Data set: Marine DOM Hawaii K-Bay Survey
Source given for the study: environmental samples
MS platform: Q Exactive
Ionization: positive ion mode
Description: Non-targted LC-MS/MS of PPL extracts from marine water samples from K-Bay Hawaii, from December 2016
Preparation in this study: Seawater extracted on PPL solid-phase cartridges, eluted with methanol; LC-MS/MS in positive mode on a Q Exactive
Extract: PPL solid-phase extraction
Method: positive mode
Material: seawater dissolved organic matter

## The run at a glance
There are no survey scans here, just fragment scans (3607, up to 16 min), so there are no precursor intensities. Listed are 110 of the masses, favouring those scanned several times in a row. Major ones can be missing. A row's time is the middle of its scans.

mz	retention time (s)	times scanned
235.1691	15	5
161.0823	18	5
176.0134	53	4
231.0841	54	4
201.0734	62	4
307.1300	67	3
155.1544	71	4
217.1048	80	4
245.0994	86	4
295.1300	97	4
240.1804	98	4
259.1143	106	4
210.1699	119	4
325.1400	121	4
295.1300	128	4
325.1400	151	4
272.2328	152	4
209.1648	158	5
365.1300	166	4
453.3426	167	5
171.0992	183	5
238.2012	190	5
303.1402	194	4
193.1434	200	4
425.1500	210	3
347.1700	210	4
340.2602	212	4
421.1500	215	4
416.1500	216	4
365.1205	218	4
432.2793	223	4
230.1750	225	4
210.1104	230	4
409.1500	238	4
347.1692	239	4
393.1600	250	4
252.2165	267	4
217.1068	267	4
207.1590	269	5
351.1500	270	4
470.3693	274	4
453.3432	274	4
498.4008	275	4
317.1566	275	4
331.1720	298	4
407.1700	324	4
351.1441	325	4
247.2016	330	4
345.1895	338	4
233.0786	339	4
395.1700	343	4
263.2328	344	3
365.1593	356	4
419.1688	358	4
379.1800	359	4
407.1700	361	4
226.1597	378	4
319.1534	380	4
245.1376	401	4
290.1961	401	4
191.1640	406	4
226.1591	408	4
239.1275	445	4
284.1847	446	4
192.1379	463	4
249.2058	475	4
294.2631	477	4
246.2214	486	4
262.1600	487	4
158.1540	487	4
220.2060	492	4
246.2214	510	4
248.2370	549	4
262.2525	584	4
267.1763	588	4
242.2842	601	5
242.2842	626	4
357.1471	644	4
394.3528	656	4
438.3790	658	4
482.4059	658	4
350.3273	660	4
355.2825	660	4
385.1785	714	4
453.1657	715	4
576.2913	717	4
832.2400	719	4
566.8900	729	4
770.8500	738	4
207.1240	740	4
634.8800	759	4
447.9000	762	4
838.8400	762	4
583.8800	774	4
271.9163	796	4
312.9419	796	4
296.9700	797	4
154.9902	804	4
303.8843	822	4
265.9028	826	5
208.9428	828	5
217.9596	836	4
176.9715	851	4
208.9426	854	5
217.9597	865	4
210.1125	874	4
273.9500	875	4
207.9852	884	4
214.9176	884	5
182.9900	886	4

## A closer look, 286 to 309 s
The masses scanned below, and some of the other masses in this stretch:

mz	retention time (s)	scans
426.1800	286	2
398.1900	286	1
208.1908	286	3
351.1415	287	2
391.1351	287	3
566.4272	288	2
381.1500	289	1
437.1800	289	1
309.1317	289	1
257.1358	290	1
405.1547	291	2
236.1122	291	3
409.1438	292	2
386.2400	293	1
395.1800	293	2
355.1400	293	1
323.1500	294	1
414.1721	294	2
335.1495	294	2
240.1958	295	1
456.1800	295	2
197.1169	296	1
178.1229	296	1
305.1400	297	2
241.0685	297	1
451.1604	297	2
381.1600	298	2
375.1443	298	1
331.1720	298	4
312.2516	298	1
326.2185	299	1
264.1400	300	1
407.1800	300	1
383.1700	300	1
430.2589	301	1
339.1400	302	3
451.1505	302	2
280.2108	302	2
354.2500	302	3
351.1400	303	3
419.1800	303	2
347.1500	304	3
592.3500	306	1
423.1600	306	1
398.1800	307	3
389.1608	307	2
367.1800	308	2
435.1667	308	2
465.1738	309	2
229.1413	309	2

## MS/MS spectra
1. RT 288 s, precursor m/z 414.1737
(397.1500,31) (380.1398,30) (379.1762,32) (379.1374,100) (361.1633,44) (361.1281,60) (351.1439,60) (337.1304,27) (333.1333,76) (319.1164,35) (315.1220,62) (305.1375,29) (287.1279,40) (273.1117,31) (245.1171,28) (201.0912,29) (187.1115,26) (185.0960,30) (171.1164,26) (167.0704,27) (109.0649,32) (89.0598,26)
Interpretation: Likely formula C19H24O9 ([M+NH4]+, ion C19H28NO9+). A better scan would help confirm this.
Annotated peaks:
89.0598: C4H9O2+
109.0649: C7H9O+
167.0704: C9H11O3+
171.1164: C13H15+
185.0960: C13H13O+
187.1115: C13H15O+
201.0912: C13H13O2+
245.1171: C15H17O3+
273.1117: C16H17O4+
287.1279: C17H19O4+
305.1375: C17H21O5+
315.1220: C18H19O5+
319.1164: C17H19O6+
333.1333: C18H21O6+
337.1304: C17H21O7+ (C2H7NO2 lost)
351.1439: C18H23O7+ (CH5NO2 lost)
361.1281: C19H21O7+ (2 H2O + NH3 lost)
379.1374: C19H23O8+ (H2O + NH3 lost)
397.1500: C19H25O9+ (NH3 lost)

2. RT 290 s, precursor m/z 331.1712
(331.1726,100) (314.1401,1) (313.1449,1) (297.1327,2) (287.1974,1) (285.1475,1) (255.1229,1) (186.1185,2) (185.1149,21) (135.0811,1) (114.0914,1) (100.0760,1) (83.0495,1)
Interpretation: Likely formula C14H28O7 ([M+Na]+, ion C14H28NaO7+). A better scan would help confirm this.
Annotated peaks:
83.0495: C5H7O+
185.1149: C8H18NaO3+
331.1726: precursor

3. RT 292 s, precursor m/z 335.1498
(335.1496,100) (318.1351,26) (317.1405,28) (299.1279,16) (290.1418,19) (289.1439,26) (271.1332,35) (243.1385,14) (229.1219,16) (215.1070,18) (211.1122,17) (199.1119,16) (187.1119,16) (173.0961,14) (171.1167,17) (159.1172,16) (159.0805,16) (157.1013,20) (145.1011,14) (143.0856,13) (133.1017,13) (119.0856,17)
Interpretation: Ion formula probably C18H23O6+.
Annotated peaks:
119.0856: C9H11+
133.1017: C10H13+
143.0856: C11H11+
145.1011: C11H13+
157.1013: C12H13+
159.0805: C11H11O+
159.1172: C12H15+
171.1167: C13H15+
173.0961: C12H13O+
187.1119: C13H15O+
199.1119: C14H15O+
211.1122: C15H15O+
215.1070: C14H15O2+
229.1219: C15H17O2+
243.1385: C16H19O2+ (C2H4O4 lost)
271.1332: C17H19O3+ (CH2O2 + H2O lost)
289.1439: C17H21O4+ (CH2O2 lost)
299.1279: C18H19O4+ (2 H2O lost)
317.1405: C18H21O5+ (H2O lost)
335.1496: precursor

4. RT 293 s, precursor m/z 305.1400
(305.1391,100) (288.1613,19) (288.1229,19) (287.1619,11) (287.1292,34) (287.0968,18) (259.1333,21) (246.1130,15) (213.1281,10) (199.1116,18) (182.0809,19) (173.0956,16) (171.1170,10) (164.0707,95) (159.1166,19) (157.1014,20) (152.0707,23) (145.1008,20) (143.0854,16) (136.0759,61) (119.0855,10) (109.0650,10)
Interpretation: Composition C17H21O5+; not identified further.

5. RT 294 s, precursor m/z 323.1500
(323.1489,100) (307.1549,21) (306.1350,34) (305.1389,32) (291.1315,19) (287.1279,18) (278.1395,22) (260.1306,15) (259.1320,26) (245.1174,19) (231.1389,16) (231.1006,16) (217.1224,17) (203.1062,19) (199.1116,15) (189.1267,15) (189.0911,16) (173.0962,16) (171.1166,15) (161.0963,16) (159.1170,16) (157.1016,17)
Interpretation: Reads as calcium adduct ion (CaC14H28O4Na+).

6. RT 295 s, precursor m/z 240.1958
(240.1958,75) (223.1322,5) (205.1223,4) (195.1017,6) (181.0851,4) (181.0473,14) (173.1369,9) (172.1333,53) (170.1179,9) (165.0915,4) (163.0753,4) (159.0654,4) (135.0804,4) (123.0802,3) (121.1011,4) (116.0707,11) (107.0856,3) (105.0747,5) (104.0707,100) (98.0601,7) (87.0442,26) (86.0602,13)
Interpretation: Likely formula C14H25NO2 ([M+H]+, ion C14H26NO2+).
Chance of each structure for C14H25NO2 [M+H]+:
CC(C)=CCN(CC=C(C)C)CCCC(=O)O (in silico) (0.11)
not listed (0.89)
Annotated peaks:
86.0602: C4H8NO+
87.0442: C4H7O2+
98.0601: C5H8NO+
104.0707: C4H10NO2+
116.0707: C5H10NO2+
170.1179: C9H16NO2+ (C5H10 lost)
172.1333: C9H18NO2+ (C5H8 lost)
240.1958: precursor

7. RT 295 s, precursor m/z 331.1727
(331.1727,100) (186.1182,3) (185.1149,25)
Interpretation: Likely formula C14H28O7 ([M+Na]+, ion C14H28NaO7+).
Annotated peaks:
185.1149: C8H18NaO3+
331.1727: precursor

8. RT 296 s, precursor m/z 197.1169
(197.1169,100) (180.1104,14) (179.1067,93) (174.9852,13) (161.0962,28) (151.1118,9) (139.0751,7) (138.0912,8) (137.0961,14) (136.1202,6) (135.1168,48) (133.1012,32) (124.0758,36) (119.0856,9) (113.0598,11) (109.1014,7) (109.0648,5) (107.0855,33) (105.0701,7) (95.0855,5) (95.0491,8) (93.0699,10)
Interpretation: [M+H]+ of C11H16O3, probably Loliolide, CC1(C)CC(O)CC2(C)OC(=O)C=C12. Likely class: Benzofurans.
Chance of each structure for C11H16O3 [M+H]+:
Loliolide, CC1(C)CC(O)CC2(C)OC(=O)C=C12 (0.82)
not listed (0.18)
Annotated peaks:
93.0699: C7H9+
95.0491: C6H7O+
95.0855: C7H11+
105.0701: C8H9+ (C3H8O3 lost)
107.0855: C8H11+ (C3H6O3 lost)
109.0648: C7H9O+ (C4H8O2 lost)
109.1014: C8H13+ (C3H4O3 lost)
113.0598: C6H9O2+ (C5H8O lost)
119.0856: C9H11+ (C2H6O3 lost)
133.1012: C10H13+ (CH2O2 + H2O lost)
135.1168: C10H15+ (CH2O3 lost)
137.0961: C9H13O+ (C2H4O2 lost)
139.0751: C8H11O2+ (C3H6O lost)
151.1118: C10H15O+ (CH2O2 lost)
161.0962: C11H13O+ (2 H2O lost)
179.1067: C11H15O2+ (H2O lost)
197.1169: precursor

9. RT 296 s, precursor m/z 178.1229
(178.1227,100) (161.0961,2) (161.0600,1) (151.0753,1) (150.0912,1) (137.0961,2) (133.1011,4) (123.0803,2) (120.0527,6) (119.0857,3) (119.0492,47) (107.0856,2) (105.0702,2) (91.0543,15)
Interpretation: Composition C11H16NO+; not identified further.
Annotated peaks:
91.0543: C7H7+ (C4H9NO lost)
105.0702: C8H9+ (C3H7NO lost)
119.0492: C8H7O+ (C3H9N lost)
119.0857: C9H11+ (C2H5NO lost)
133.1011: C10H13+ (CH3NO lost)
161.0961: C11H13O+ (NH3 lost)
178.1227: precursor

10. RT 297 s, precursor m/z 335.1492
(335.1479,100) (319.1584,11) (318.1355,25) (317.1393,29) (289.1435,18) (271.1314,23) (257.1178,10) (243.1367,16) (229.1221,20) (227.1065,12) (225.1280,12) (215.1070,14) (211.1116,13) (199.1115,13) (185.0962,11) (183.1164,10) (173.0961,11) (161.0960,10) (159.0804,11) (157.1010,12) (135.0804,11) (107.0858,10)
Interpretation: Likely formula C18H22O6 ([M+H]+, ion C18H23O6+).
Annotated peaks:
107.0858: C8H11+
135.0804: C9H11O+
157.1010: C12H13+
159.0804: C11H11O+
161.0960: C11H13O+
173.0961: C12H13O+
183.1164: C14H15+
185.0962: C13H13O+
199.1115: C14H15O+
211.1116: C15H15O+
215.1070: C14H15O2+
225.1280: C16H17O+
227.1065: C15H15O2+
229.1221: C15H17O2+
243.1367: C16H19O2+ (C2H4O4 lost)
257.1178: C16H17O3+ (C2H6O3 lost)
271.1314: C17H19O3+ (CH2O2 + H2O lost)
289.1435: C17H21O4+ (CH2O2 lost)
317.1393: C18H21O5+ (H2O lost)
335.1479: precursor

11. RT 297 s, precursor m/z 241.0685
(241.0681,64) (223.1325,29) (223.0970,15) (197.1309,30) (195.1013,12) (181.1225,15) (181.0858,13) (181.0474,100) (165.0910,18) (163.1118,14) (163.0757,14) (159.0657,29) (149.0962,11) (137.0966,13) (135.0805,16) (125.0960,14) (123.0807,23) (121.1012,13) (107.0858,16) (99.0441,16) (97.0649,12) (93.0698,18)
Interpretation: Tentatively triacetin, CC(=O)OCC(COC(C)=O)OC(C)=O or a related isomer (C9H14O6, [M+Na]+).
Chance of each structure for C9H14O6 [M+Na]+:
triacetin, CC(=O)OCC(COC(C)=O)OC(C)=O (0.31)
not listed (0.69)
Annotated peaks:
93.0698: C7H9+
97.0649: C6H9O+
99.0441: C5H7O2+
123.0807: C8H11O+
159.0657: C7H11O4+ (C2H3NaO2 lost)
181.0474: C7H10NaO4+ (C2H4O2 lost)
241.0681: precursor

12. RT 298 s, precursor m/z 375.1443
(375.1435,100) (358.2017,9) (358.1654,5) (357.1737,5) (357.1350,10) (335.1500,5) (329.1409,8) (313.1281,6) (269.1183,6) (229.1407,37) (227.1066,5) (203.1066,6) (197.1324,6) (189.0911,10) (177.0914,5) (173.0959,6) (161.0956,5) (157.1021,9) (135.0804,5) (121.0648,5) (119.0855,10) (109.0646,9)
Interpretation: Ion formula probably C20H23O7+.
Annotated peaks:
109.0646: C7H9O+
119.0855: C9H11+
121.0648: C8H9O+
135.0804: C9H11O+
157.1021: C12H13+
161.0956: C11H13O+
173.0959: C12H13O+
177.0914: C11H13O2+
189.0911: C12H13O2+
197.1324: C15H17+
203.1066: C13H15O2+
227.1066: C15H15O2+
269.1183: C17H17O3+
357.1350: C20H21O6+ (H2O lost)
375.1435: precursor

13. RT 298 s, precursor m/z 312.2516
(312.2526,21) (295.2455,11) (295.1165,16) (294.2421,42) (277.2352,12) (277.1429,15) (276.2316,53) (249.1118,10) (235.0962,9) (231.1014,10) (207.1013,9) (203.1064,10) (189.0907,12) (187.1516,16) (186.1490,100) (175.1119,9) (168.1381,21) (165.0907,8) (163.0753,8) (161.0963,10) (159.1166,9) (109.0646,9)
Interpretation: Likely formula C18H33NO3 ([M+H]+, ion C18H34NO3+).
Annotated peaks:
109.0646: C7H9O+
159.1166: C12H15+
161.0963: C11H13O+
163.0753: C10H11O2+
165.0907: C10H13O2+
168.1381: C10H18NO+
186.1490: C10H20NO2+
276.2316: C18H30NO+ (2 H2O lost)
294.2421: C18H32NO2+ (H2O lost)
312.2526: precursor

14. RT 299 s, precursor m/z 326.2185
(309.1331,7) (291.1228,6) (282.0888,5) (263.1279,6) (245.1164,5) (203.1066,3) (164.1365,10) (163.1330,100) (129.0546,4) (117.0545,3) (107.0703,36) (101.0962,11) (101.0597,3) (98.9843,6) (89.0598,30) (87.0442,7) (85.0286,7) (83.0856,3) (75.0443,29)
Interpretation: Comes out with scan 2, and the two masses fit one molecule, C14H28O7, as [M+Na]+ there and [M+NH4]+ here. So this ion is probably C14H32NO7+.
Chance of each structure for C14H28O7 [M+NH4]+:
CCCCOCCOCCOC1OC(C)C(O)C(O)C1O (in silico) (0.14)
CC(C)COCCOCCOC1OC(C)C(O)C(O)C1O (0.05)
not listed (0.81)
Annotated peaks:
75.0443: C3H7O2+
85.0286: C4H5O2+
87.0442: C4H7O2+
89.0598: C4H9O2+
101.0962: C6H13O+
107.0703: C4H11O3+
163.1330: C8H19O3+

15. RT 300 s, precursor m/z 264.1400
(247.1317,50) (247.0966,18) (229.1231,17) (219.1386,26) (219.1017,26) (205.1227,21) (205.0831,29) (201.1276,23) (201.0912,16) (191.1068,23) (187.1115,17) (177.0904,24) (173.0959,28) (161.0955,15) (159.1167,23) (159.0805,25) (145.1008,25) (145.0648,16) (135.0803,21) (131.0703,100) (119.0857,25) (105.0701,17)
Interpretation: Fragments with one fitting formula: 159.1167 C12H15+, 145.1008 C11H13+, 119.0857 C9H11+, 105.0701 C8H9+. No confident formula. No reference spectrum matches.

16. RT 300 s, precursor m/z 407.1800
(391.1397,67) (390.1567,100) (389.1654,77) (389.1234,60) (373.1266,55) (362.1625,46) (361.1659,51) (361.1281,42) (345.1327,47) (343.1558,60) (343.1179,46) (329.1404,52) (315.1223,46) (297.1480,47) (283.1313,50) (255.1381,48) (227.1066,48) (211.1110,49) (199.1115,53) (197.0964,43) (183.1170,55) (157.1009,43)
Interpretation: Fragments with one fitting formula: 157.1009 C12H13+. No confident formula. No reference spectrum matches.

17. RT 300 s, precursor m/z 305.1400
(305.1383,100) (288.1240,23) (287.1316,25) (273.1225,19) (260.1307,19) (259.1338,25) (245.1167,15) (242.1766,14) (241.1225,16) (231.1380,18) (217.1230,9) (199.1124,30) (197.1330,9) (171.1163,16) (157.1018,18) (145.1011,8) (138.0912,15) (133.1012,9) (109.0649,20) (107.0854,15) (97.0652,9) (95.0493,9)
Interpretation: Ion formula probably C17H21O5+.
Chance of each structure for C17H20O5 [M+H]+:
Bigelovin, C=C1C(=O)OC2CC(C)C3C=CC(=O)C3(C)C(OC(C)=O)C12 (0.23)
not listed (0.77)
Annotated peaks:
95.0493: C6H7O+
97.0652: C6H9O+
107.0854: C8H11+
109.0649: C7H9O+
133.1012: C10H13+
145.1011: C11H13+
157.1018: C12H13+
171.1163: C13H15+
197.1330: C15H17+
199.1124: C14H15O+
217.1230: C14H17O2+ (C3H4O3 lost)
231.1380: C15H19O2+ (C2H2O3 lost)
241.1225: C16H17O2+ (CH2O2 + H2O lost)
245.1167: C15H17O3+ (C2H4O2 lost)
259.1338: C16H19O3+ (CH2O2 lost)
305.1383: precursor

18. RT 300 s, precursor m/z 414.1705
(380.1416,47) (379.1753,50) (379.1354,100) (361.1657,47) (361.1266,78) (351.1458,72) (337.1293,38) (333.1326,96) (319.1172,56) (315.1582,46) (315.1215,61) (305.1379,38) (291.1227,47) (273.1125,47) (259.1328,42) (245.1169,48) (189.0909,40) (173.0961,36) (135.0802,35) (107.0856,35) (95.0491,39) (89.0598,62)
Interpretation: Reads as metal adduct ion.

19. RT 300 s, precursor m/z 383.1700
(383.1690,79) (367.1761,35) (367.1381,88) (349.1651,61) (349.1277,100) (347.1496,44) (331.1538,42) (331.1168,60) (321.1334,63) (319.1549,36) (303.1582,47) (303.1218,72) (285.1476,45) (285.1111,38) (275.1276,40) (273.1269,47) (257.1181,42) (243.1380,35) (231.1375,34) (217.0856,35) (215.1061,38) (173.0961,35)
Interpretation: Likely formula C19H26O8 ([M+H]+, ion C19H27O8+).
Annotated peaks:
173.0961: C12H13O+
215.1061: C14H15O2+
217.0856: C13H13O3+
231.1375: C15H19O2+
243.1380: C16H19O2+
257.1181: C16H17O3+
275.1276: C16H19O4+
285.1111: C17H17O4+
285.1476: C18H21O3+
303.1218: C17H19O5+
303.1582: C18H23O4+ (CH4O4 lost)
319.1549: C18H23O5+ (CH2O2 + H2O lost)
321.1334: C17H21O6+ (C2H6O2 lost)
331.1168: C18H19O6+
347.1496: C19H23O6+ (2 H2O lost)
349.1277: C18H21O7+
367.1381: C18H23O8+ (CH4 lost)
383.1690: precursor

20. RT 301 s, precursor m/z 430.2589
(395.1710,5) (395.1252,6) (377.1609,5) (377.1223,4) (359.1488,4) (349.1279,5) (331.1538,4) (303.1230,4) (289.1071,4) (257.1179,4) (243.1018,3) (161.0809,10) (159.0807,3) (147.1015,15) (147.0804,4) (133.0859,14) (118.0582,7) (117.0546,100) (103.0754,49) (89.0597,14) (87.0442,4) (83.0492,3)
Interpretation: Fragments with one fitting formula: 117.0546 C5H9O3+, 89.0597 C4H9O2+. Formula candidates: C25H36NO5+, score 0.36. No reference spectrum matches.

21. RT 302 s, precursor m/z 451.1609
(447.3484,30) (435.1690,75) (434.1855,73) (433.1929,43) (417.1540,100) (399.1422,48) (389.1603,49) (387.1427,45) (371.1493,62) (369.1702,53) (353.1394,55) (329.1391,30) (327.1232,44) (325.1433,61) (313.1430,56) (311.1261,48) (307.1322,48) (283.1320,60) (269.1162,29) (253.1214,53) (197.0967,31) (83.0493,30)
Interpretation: No confident formula. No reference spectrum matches.

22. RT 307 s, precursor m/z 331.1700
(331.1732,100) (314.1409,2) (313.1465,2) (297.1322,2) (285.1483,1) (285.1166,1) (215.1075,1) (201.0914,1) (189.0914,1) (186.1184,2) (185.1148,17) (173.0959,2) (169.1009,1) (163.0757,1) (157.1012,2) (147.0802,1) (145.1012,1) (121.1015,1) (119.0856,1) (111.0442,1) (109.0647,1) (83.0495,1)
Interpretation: Likely formula C14H28O7 ([M+Na]+, ion C14H28NaO7+). A better scan would help confirm this.
Annotated peaks:
83.0495: C5H7O+
109.0647: C7H9O+
111.0442: C6H7O2+
119.0856: C9H11+
121.1015: C9H13+
145.1012: C11H13+
147.0802: C10H11O+
157.1012: C12H13+
163.0757: C10H11O2+
169.1009: C13H13+
173.0959: C12H13O+
185.1148: C8H18NaO3+
189.0914: C12H13O2+
331.1732: precursor

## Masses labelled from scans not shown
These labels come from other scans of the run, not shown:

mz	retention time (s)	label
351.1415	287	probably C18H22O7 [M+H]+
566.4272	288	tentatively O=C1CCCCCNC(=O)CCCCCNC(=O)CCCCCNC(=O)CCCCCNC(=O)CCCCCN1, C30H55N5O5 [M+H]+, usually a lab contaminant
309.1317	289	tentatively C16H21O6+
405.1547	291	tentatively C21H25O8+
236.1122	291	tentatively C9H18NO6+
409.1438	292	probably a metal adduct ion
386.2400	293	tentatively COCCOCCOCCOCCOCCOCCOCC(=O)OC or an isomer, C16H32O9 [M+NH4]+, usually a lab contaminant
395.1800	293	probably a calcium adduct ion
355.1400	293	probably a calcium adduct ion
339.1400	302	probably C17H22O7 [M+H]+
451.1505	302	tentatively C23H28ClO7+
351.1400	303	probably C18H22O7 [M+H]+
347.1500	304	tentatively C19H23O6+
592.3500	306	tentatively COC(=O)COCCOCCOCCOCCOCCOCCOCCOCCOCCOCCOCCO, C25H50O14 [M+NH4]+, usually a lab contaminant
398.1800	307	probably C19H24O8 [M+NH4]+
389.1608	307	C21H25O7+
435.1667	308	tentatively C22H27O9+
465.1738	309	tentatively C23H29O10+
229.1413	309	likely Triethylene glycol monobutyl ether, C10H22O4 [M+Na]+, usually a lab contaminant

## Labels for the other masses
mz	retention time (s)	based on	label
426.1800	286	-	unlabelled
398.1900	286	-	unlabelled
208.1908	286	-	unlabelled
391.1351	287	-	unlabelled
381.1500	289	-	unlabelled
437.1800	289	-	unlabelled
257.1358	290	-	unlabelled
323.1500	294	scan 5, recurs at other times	probably a calcium adduct ion (perhaps background, or a peak's tail)
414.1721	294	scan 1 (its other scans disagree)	probably C19H24O9 [M+NH4]+
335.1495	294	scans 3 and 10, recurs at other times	probably C18H22O6 [M+H]+ (perhaps background, or a peak's tail)
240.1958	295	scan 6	probably C14H25NO2 [M+H]+
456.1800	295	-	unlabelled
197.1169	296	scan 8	likely Loliolide, C11H16O3 [M+H]+
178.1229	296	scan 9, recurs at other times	C11H16NO+ (perhaps background, or a peak's tail)
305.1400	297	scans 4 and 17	probably C17H21O5+
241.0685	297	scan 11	tentatively triacetin or an isomer, C9H14O6 [M+Na]+
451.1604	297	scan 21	unlabelled
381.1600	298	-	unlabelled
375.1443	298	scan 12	tentatively C20H23O7+
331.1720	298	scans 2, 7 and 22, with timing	probably [M+Na]+ of the molecule that gives 326.2185 (C14H28O7)
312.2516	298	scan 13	probably C18H33NO3 [M+H]+
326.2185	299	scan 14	probably C14H28O7 [M+NH4]+
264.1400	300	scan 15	unlabelled
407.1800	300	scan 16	unlabelled
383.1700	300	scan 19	probably C19H26O8 [M+H]+
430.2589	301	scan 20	unlabelled
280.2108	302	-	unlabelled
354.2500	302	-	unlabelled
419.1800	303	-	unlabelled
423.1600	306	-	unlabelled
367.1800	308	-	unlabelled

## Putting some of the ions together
- At 299 s, 2 masses probably come from one molecule, C14H28O7: 326.2185 [M+NH4]+ and 331.1720 [M+Na]+.